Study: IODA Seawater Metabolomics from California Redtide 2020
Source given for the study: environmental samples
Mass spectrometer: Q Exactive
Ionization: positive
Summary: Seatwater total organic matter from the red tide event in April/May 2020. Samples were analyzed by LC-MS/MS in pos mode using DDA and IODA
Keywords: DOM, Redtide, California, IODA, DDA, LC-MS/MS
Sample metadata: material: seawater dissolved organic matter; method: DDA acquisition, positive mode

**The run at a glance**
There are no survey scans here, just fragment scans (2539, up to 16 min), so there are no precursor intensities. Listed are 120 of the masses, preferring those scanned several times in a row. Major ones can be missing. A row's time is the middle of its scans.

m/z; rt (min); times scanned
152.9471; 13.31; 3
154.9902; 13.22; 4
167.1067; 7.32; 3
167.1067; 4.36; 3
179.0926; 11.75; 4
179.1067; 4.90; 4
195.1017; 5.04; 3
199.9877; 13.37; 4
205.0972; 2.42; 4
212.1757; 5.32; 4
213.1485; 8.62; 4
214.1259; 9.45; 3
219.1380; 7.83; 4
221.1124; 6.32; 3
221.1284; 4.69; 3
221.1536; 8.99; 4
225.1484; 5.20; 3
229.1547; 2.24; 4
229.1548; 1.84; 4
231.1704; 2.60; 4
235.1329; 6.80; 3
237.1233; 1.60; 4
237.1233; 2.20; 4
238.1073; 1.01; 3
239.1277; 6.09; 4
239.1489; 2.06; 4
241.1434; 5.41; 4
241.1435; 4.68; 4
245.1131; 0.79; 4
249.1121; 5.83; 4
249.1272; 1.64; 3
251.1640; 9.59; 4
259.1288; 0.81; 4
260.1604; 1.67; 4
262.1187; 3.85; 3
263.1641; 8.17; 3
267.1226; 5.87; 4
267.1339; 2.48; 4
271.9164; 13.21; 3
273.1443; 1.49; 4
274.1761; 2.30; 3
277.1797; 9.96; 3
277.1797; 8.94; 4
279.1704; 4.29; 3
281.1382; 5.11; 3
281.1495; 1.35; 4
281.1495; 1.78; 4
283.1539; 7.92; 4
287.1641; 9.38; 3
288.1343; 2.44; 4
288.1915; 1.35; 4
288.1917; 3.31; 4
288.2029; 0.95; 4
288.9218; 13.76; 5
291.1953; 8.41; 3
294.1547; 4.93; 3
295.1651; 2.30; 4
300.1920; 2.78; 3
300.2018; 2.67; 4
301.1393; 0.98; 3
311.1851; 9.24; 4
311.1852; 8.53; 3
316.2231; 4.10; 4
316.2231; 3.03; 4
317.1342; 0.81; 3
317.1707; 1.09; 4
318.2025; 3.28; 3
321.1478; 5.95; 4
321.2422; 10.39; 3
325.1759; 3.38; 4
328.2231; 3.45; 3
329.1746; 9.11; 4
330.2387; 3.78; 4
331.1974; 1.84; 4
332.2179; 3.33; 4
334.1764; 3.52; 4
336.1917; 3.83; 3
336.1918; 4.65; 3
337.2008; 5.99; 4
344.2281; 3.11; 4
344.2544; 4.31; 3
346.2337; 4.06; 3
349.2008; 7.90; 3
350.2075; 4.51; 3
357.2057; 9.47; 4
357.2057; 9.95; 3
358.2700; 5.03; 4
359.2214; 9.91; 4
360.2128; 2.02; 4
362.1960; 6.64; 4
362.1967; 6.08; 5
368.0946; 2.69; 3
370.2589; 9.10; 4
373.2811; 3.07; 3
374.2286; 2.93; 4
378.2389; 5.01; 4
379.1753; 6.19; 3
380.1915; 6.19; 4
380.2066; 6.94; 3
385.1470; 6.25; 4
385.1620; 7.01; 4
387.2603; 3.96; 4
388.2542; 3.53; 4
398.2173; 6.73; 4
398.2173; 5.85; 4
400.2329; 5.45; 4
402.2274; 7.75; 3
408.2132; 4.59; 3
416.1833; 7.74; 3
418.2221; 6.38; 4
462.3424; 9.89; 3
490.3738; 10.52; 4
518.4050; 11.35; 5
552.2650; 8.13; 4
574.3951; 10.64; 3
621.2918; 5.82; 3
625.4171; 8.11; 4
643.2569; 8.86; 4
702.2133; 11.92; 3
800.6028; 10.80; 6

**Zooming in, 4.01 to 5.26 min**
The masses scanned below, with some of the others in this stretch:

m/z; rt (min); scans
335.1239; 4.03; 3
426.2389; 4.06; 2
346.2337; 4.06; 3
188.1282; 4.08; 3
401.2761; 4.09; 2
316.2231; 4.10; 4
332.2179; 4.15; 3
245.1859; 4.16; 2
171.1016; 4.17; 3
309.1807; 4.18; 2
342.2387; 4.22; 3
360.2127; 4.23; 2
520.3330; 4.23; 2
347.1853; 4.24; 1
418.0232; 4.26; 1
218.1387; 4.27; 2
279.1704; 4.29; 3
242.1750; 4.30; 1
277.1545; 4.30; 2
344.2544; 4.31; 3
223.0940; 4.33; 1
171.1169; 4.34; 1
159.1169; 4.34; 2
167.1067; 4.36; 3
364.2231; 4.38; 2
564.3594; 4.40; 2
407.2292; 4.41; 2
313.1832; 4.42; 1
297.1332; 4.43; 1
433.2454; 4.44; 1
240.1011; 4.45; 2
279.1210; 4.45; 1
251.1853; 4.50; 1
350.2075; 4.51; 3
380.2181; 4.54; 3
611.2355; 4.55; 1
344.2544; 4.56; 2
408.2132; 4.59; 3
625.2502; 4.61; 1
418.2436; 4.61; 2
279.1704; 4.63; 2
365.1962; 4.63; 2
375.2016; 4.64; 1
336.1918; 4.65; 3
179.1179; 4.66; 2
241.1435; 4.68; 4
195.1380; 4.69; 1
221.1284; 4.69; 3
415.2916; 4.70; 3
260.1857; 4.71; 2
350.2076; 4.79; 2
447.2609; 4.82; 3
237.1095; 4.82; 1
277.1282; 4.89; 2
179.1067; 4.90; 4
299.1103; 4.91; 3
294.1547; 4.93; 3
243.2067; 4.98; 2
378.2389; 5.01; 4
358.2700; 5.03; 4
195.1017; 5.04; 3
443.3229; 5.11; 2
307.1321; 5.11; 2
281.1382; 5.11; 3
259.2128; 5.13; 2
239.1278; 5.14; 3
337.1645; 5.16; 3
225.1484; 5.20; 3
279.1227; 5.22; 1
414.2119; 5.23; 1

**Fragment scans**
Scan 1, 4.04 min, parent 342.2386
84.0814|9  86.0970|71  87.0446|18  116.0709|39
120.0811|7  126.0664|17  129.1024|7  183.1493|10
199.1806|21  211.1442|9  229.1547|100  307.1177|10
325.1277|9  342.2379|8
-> Likely diprotin A, CCC(C)C(N)C(=O)N1CCCC1C(=O)NC(C(=O)O)C(C)CC or a close isomer (C17H31N3O4, [M+H]+).
Chance of each structure for C17H31N3O4 [M+H]+:
diprotin A, CCC(C)C(N)C(=O)N1CCCC1C(=O)NC(C(=O)O)C(C)CC (0.31)
Leu-Pro-Ile, CCC(C)C(NC(=O)C1CCCN1C(=O)C(N)CC(C)C)C(=O)O (0.06)
Ile-Pro-Leu, CCC(C)C(N)C(=O)N1CCCC1C(=O)NC(CC(C)C)C(=O)O (0.04)
Leu-Pro-Leu, CC(C)CC(N)C(=O)N1CCCC1C(=O)NC(CC(C)C)C(=O)O (0.03)
not listed (0.56)

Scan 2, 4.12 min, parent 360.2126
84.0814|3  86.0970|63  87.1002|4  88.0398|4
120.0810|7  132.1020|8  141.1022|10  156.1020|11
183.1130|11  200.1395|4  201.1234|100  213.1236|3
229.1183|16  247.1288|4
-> Ion C16H30N3O6+, likely [M+H]+ of C16H29N3O6; structure open.
Chance of each structure for C16H29N3O6 [M+H]+:
Ile-Asp-Ile, CCC(C)C(N)C(=O)NC(CC(=O)O)C(=O)NC(C(=O)O)C(C)CC (0.13)
Leu-Asp-Ile, CCC(C)C(NC(=O)C(CC(=O)O)NC(=O)C(N)CC(C)C)C(=O)O (0.08)
Ile-Asp-Leu, CCC(C)C(N)C(=O)NC(CC(=O)O)C(=O)NC(CC(C)C)C(=O)O (0.06)
Leu-Asp-Leu, CC(C)CC(N)C(=O)NC(CC(=O)O)C(=O)NC(CC(C)C)C(=O)O (0.06)
not listed (0.67)

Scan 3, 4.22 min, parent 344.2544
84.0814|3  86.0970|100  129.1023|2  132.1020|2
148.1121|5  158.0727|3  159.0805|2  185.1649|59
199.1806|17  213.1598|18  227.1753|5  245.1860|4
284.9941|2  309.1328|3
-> [M+H]+ of C17H33N3O4; a weak lead is Val-Leu-Ile, CCC(C)C(NC(=O)C(CC(C)C)NC(=O)C(N)C(C)C)C(=O)O or something close to it. Likely class: Polypeptides.

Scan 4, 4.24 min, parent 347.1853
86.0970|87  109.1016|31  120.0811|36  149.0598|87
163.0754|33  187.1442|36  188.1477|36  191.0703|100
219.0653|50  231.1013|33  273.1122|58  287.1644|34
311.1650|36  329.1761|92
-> Precursor loses H2O to 329.1761, 2 H2O to 311.1650, C2H4O2 to 287.1644. Fragments with one fitting formula: 120.0811 C8H10N+, 109.1016 C8H13+, 86.0970 C5H12N+. Possible markers: 120.0811 (phenylalanine immonium), 86.0970 (leucine or isoleucine immonium). No formula scored well. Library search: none.

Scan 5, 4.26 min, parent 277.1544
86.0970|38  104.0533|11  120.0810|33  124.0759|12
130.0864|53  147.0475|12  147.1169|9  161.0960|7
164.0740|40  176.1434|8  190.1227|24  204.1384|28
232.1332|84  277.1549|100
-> Precursor loses CH3NO to 232.1332. Ion C15H21N2O3+, likely [M+H]+ of C15H20N2O3; structure open.

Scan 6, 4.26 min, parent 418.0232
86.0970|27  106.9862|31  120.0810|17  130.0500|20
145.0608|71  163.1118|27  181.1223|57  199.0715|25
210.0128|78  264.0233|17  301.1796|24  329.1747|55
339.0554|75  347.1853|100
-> Fragments with one fitting formula: 163.1118 C11H15O+, 145.0608 C5H9N2O3+, 130.0500 C5H8NO3+, 120.0810 C8H10N+, 86.0970 C5H12N+. Possible markers: 120.0810 (phenylalanine immonium), 86.0970 (leucine or isoleucine immonium). No formula scored well. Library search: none.

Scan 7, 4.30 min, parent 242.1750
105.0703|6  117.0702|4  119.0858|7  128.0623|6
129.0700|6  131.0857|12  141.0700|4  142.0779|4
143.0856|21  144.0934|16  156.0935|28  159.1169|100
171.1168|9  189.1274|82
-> Ion C13H24NO3+, likely [M+NH4]+ of C13H20O3; structure open.
Chance of each structure for C13H20O3 [M+NH4]+:
2-[3,5-bis(2-hydroxyethyl)-4-methylphenyl]ethanol, Cc1c(CCO)cc(CCO)cc1CCO (0.23)
not listed (0.77)

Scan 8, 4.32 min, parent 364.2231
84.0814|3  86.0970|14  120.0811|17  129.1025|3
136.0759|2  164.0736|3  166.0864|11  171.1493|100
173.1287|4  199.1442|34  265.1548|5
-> Likely Val-Val-Phe, CC(C)C(N)C(=O)NC(C(=O)NC(Cc1ccccc1)C(=O)O)C(C)C or a close isomer (C19H29N3O4, [M+H]+). Likely class: Polypeptides.

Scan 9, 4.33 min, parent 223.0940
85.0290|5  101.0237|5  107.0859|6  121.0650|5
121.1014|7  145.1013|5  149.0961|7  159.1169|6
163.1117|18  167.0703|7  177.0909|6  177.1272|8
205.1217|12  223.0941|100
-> Ion C10H16NaO4+, likely [M+Na]+ of C10H16O4; structure open.

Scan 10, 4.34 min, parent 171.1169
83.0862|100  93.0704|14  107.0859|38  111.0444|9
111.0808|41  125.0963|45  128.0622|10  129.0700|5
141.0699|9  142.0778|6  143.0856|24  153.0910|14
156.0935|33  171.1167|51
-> Precursor loses C2H4 to 143.0856, C6H6 to 93.0704. Tentative composition C13H15+.

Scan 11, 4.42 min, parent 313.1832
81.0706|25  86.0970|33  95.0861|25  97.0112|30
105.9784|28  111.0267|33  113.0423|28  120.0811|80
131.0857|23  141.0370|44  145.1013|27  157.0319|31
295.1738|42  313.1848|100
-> Precursor loses H2O to 295.1738. Fragments with one fitting formula: 95.0861 C7H11+, 86.0970 C5H12N+. Possible markers: 86.0970 (leucine or isoleucine immonium). No formula scored well. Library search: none.

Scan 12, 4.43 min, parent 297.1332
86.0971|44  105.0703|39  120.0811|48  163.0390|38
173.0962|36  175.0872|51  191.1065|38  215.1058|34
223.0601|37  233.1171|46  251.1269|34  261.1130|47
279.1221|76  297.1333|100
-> Precursor loses H2O to 279.1221, 2 H2O to 261.1130, CH2O2 + H2O to 233.1171. Fragments with one fitting formula: 120.0811 C8H10N+, 105.0703 C8H9+, 86.0971 C5H12N+. Possible markers: 120.0811 (phenylalanine immonium), 86.0971 (leucine or isoleucine immonium). No formula scored well. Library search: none.

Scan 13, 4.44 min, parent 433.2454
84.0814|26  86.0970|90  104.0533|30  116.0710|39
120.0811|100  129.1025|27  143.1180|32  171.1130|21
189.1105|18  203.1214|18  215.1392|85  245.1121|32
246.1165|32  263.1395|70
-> Fragments with one fitting formula: 143.1180 C7H15N2O+, 129.1025 C6H13N2O+, 120.0811 C8H10N+, 116.0710 C5H10NO2+, 86.0970 C5H12N+. Possible markers: 120.0811 (phenylalanine immonium), 86.0970 (leucine or isoleucine immonium). No formula scored well. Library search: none.

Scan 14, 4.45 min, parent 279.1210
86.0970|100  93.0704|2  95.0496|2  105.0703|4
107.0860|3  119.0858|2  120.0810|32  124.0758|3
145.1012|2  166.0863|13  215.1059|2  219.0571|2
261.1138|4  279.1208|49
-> Fragments with one fitting formula: 120.0810 C8H10N+, 86.0970 C5H12N+. Possible markers: 120.0810 (phenylalanine immonium), 86.0970 (leucine or isoleucine immonium). No formula scored well. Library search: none.

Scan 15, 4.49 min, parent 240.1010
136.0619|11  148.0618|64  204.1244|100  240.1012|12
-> Precursor loses HCl to 204.1244. Tentative composition C10H15ClN5+.

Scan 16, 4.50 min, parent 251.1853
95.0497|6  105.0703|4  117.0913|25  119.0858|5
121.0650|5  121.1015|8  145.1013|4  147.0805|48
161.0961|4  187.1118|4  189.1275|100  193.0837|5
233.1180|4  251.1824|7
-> Ion C12H27O5+, likely [M+H]+ of C12H26O5; structure open. Some main peaks are unassigned, so the spectrum may be mixed.

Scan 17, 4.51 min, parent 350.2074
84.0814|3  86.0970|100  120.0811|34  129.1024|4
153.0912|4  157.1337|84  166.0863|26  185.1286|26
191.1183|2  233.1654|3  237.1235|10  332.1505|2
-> Likely Ile-Ala-Phe, CCC(C)C(N)C(=O)NC(C)C(=O)NC(Cc1ccccc1)C(=O)O or a close isomer (C18H27N3O4, [M+H]+). Likely class: Polypeptides.

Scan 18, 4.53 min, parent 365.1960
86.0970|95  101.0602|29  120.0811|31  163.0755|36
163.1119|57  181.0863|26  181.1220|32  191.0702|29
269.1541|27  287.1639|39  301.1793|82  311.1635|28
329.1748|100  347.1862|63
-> Precursor loses H2O to 347.1862, 2 H2O to 329.1748. Fragments with one fitting formula: 163.1119 C11H15O+, 120.0811 C8H10N+, 101.0602 C5H9O2+, 86.0970 C5H12N+. Possible markers: 120.0811 (phenylalanine immonium), 86.0970 (leucine or isoleucine immonium). No formula scored well. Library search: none.

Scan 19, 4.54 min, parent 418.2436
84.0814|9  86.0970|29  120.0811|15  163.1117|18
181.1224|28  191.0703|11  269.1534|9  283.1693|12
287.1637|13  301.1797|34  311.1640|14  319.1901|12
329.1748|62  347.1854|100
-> Tentative composition C20H36NO8+.

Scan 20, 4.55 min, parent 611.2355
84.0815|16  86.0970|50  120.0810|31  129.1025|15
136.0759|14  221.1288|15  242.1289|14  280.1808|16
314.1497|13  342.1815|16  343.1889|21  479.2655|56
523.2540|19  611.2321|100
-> Fragments with one fitting formula: 136.0759 C8H10NO+, 129.1025 C6H13N2O+, 120.0810 C8H10N+, 86.0970 C5H12N+. Possible markers: 136.0759 (tyrosine immonium), 120.0810 (phenylalanine immonium), 86.0970 (leucine or isoleucine immonium). No formula scored well. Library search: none.

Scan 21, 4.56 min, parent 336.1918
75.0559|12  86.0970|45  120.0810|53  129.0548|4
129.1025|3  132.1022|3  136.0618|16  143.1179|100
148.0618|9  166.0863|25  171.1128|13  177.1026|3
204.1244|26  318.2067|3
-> Ion C17H26N3O4+, likely [M+H]+ of C17H25N3O4; structure open.
Chance of each structure for C17H25N3O4 [M+H]+:
Gly-Ile-Phe, CCC(C)C(NC(=O)CN)C(=O)NC(Cc1ccccc1)C(=O)O (0.22)
Gly-Leu-Phe, CC(C)CC(NC(=O)CN)C(=O)NC(Cc1ccccc1)C(=O)O (0.19)
not listed (0.59)

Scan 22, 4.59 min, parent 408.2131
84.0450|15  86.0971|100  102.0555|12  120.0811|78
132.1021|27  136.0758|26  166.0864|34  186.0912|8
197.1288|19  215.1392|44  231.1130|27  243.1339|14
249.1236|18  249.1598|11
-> [M+H]+ of C20H29N3O6; a weak lead is Glu-Leu-Phe, CC(C)CC(NC(=O)C(N)CCC(=O)O)C(=O)NC(Cc1ccccc1)C(=O)O or something close to it. Likely class: Polypeptides.

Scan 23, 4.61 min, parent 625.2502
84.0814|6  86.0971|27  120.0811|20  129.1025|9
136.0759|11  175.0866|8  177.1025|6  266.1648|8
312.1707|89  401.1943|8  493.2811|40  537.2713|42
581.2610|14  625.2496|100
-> Precursor loses CO2 to 581.2610. Fragments with one fitting formula: 136.0759 C8H10NO+, 129.1025 C6H13N2O+, 120.0811 C8H10N+, 86.0971 C5H12N+, 84.0814 C5H10N+. Possible markers: 120.0811 (phenylalanine immonium), 86.0971 (leucine or isoleucine immonium). No formula scored well. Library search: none.

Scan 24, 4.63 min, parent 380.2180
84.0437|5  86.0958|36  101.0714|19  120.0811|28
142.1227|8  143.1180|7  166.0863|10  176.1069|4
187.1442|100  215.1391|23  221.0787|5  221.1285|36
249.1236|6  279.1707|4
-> Ion C19H30N3O5+, likely [M+H]+ of C19H29N3O5; structure open. Likely class: Polypeptides.
Chance of each structure for C19H29N3O5 [M+H]+:
Thr-Phe-Ile, CCC(C)C(NC(=O)C(Cc1ccccc1)NC(=O)C(N)C(C)O)C(=O)O (0.16)
Thr-Phe-Leu, CC(C)CC(NC(=O)C(Cc1ccccc1)NC(=O)C(N)C(C)O)C(=O)O (0.05)
not listed (0.79)

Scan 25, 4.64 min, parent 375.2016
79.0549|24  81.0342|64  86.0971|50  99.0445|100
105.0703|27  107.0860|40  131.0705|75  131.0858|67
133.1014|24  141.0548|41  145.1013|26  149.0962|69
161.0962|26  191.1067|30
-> Fragments with one fitting formula: 149.0962 C10H13O+, 131.0705 C6H11O3+, 99.0445 C5H7O2+, 86.0971 C5H12N+, 81.0342 C5H5O+. Possible markers: 86.0971 (leucine or isoleucine immonium). No formula scored well. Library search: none.

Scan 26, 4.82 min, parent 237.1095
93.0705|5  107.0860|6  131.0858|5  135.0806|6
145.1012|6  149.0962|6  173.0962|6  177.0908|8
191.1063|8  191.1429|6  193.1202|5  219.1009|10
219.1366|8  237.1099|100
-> Precursor loses CO2 to 193.1202. Fragments with one fitting formula: 107.0860 C8H11+, 93.0705 C7H9+. No formula scored well. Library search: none.

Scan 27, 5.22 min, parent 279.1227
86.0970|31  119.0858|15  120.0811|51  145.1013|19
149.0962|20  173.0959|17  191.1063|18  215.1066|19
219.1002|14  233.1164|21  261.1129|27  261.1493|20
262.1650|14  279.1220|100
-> Precursor loses H2O to 261.1129, CH2O2 + H2O to 215.1066. Fragments with one fitting formula: 173.0959 C12H13O+, 149.0962 C10H13O+, 120.0811 C8H10N+, 119.0858 C9H11+, 86.0970 C5H12N+. Possible markers: 120.0811 (phenylalanine immonium), 86.0970 (leucine or isoleucine immonium). No formula scored well. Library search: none.

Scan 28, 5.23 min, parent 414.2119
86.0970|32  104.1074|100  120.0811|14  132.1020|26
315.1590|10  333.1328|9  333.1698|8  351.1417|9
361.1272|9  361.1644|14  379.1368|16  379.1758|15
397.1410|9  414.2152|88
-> Precursor loses H2O + NH3 to 379.1758. Fragments with one fitting formula: 132.1020 C6H14NO2+, 120.0811 C8H10N+, 104.1074 C5H14NO+, 86.0970 C5H12N+. Possible markers: 104.1074 (choline), 86.0970 (leucine or isoleucine immonium). Tentative formulas, best first: C20H32NO8+ 0.80. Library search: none.

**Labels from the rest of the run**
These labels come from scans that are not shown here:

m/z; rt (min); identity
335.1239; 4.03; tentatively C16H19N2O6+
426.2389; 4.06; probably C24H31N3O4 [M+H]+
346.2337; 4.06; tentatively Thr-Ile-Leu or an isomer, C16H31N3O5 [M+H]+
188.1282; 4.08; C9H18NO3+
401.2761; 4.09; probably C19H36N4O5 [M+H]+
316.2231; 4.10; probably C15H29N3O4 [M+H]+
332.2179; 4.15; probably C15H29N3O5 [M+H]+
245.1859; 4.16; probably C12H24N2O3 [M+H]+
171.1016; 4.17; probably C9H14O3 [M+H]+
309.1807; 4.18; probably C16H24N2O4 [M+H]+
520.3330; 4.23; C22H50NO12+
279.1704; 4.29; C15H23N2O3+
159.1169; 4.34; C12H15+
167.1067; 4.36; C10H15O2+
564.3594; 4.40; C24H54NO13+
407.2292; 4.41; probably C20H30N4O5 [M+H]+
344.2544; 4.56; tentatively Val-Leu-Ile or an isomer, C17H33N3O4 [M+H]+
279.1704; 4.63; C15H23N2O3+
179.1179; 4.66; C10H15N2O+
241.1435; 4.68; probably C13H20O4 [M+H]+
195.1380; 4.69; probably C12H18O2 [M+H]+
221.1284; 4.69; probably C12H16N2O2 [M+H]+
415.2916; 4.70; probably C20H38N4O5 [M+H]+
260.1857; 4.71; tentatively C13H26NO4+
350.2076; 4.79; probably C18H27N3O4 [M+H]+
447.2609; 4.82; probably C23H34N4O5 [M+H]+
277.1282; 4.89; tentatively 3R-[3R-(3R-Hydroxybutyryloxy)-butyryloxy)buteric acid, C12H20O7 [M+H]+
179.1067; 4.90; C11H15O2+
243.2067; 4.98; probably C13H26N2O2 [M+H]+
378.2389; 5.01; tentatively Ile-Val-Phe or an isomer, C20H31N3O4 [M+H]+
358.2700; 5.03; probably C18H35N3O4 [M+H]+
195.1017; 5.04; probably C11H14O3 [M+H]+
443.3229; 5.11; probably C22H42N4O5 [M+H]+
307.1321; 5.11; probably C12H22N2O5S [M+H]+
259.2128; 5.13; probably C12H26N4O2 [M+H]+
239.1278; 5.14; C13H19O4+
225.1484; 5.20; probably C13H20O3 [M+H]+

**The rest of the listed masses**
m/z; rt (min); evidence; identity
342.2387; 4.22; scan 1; likely diprotin A or an isomer, C17H31N3O4 [M+H]+
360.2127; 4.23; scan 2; probably C16H29N3O6 [M+H]+
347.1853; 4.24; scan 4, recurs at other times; unknown (perhaps background, or a peak's tail)
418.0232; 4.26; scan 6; unknown
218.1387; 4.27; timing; probably [M+NH4]+ of the molecule that gives 223.0940 (C10H16O4)
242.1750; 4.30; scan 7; probably C13H20O3 [M+NH4]+
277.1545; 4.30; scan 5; probably C15H20N2O3 [M+H]+
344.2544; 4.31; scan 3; tentatively Val-Leu-Ile or an isomer, C17H33N3O4 [M+H]+
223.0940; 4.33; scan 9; probably C10H16O4 [M+Na]+
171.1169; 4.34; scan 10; tentatively C13H15+
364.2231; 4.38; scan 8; likely Val-Val-Phe or an isomer, C19H29N3O4 [M+H]+
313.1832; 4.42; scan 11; unknown
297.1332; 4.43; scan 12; unknown
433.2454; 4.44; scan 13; unknown
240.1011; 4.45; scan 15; tentatively C10H15ClN5+
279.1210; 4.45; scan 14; unknown
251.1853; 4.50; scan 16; probably C12H26O5 [M+H]+ (the spectrum may be mixed)
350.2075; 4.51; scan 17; likely Ile-Ala-Phe or an isomer, C18H27N3O4 [M+H]+
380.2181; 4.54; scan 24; probably C19H29N3O5 [M+H]+
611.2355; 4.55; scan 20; unknown
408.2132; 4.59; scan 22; tentatively Glu-Leu-Phe or an isomer, C20H29N3O6 [M+H]+
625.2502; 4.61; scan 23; unknown
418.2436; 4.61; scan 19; tentatively C20H36NO8+
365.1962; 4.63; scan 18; unknown
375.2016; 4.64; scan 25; unknown
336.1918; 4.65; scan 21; probably C17H25N3O4 [M+H]+
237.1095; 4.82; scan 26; unknown
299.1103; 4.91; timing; probably [M+Na]+ of the molecule that gives 277.1282 (C12H20O7)
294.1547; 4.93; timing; probably [M+NH4]+ of the molecule that gives 277.1282 (C12H20O7)
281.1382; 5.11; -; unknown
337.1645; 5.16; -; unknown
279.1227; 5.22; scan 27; unknown
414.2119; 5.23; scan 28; unknown

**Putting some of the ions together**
- At 4.33 min, 2 masses probably come from one molecule, C10H16O4: 223.0940 [M+Na]+ and 218.1387 [M+NH4]+.
- At 4.89 min, 3 masses probably come from one molecule, tentatively 3R-[3R-(3R-Hydroxybutyryloxy)-butyryloxy)buteric acid (C12H20O7): 277.1282 [M+H]+, 299.1103 [M+Na]+ and 294.1547 [M+NH4]+.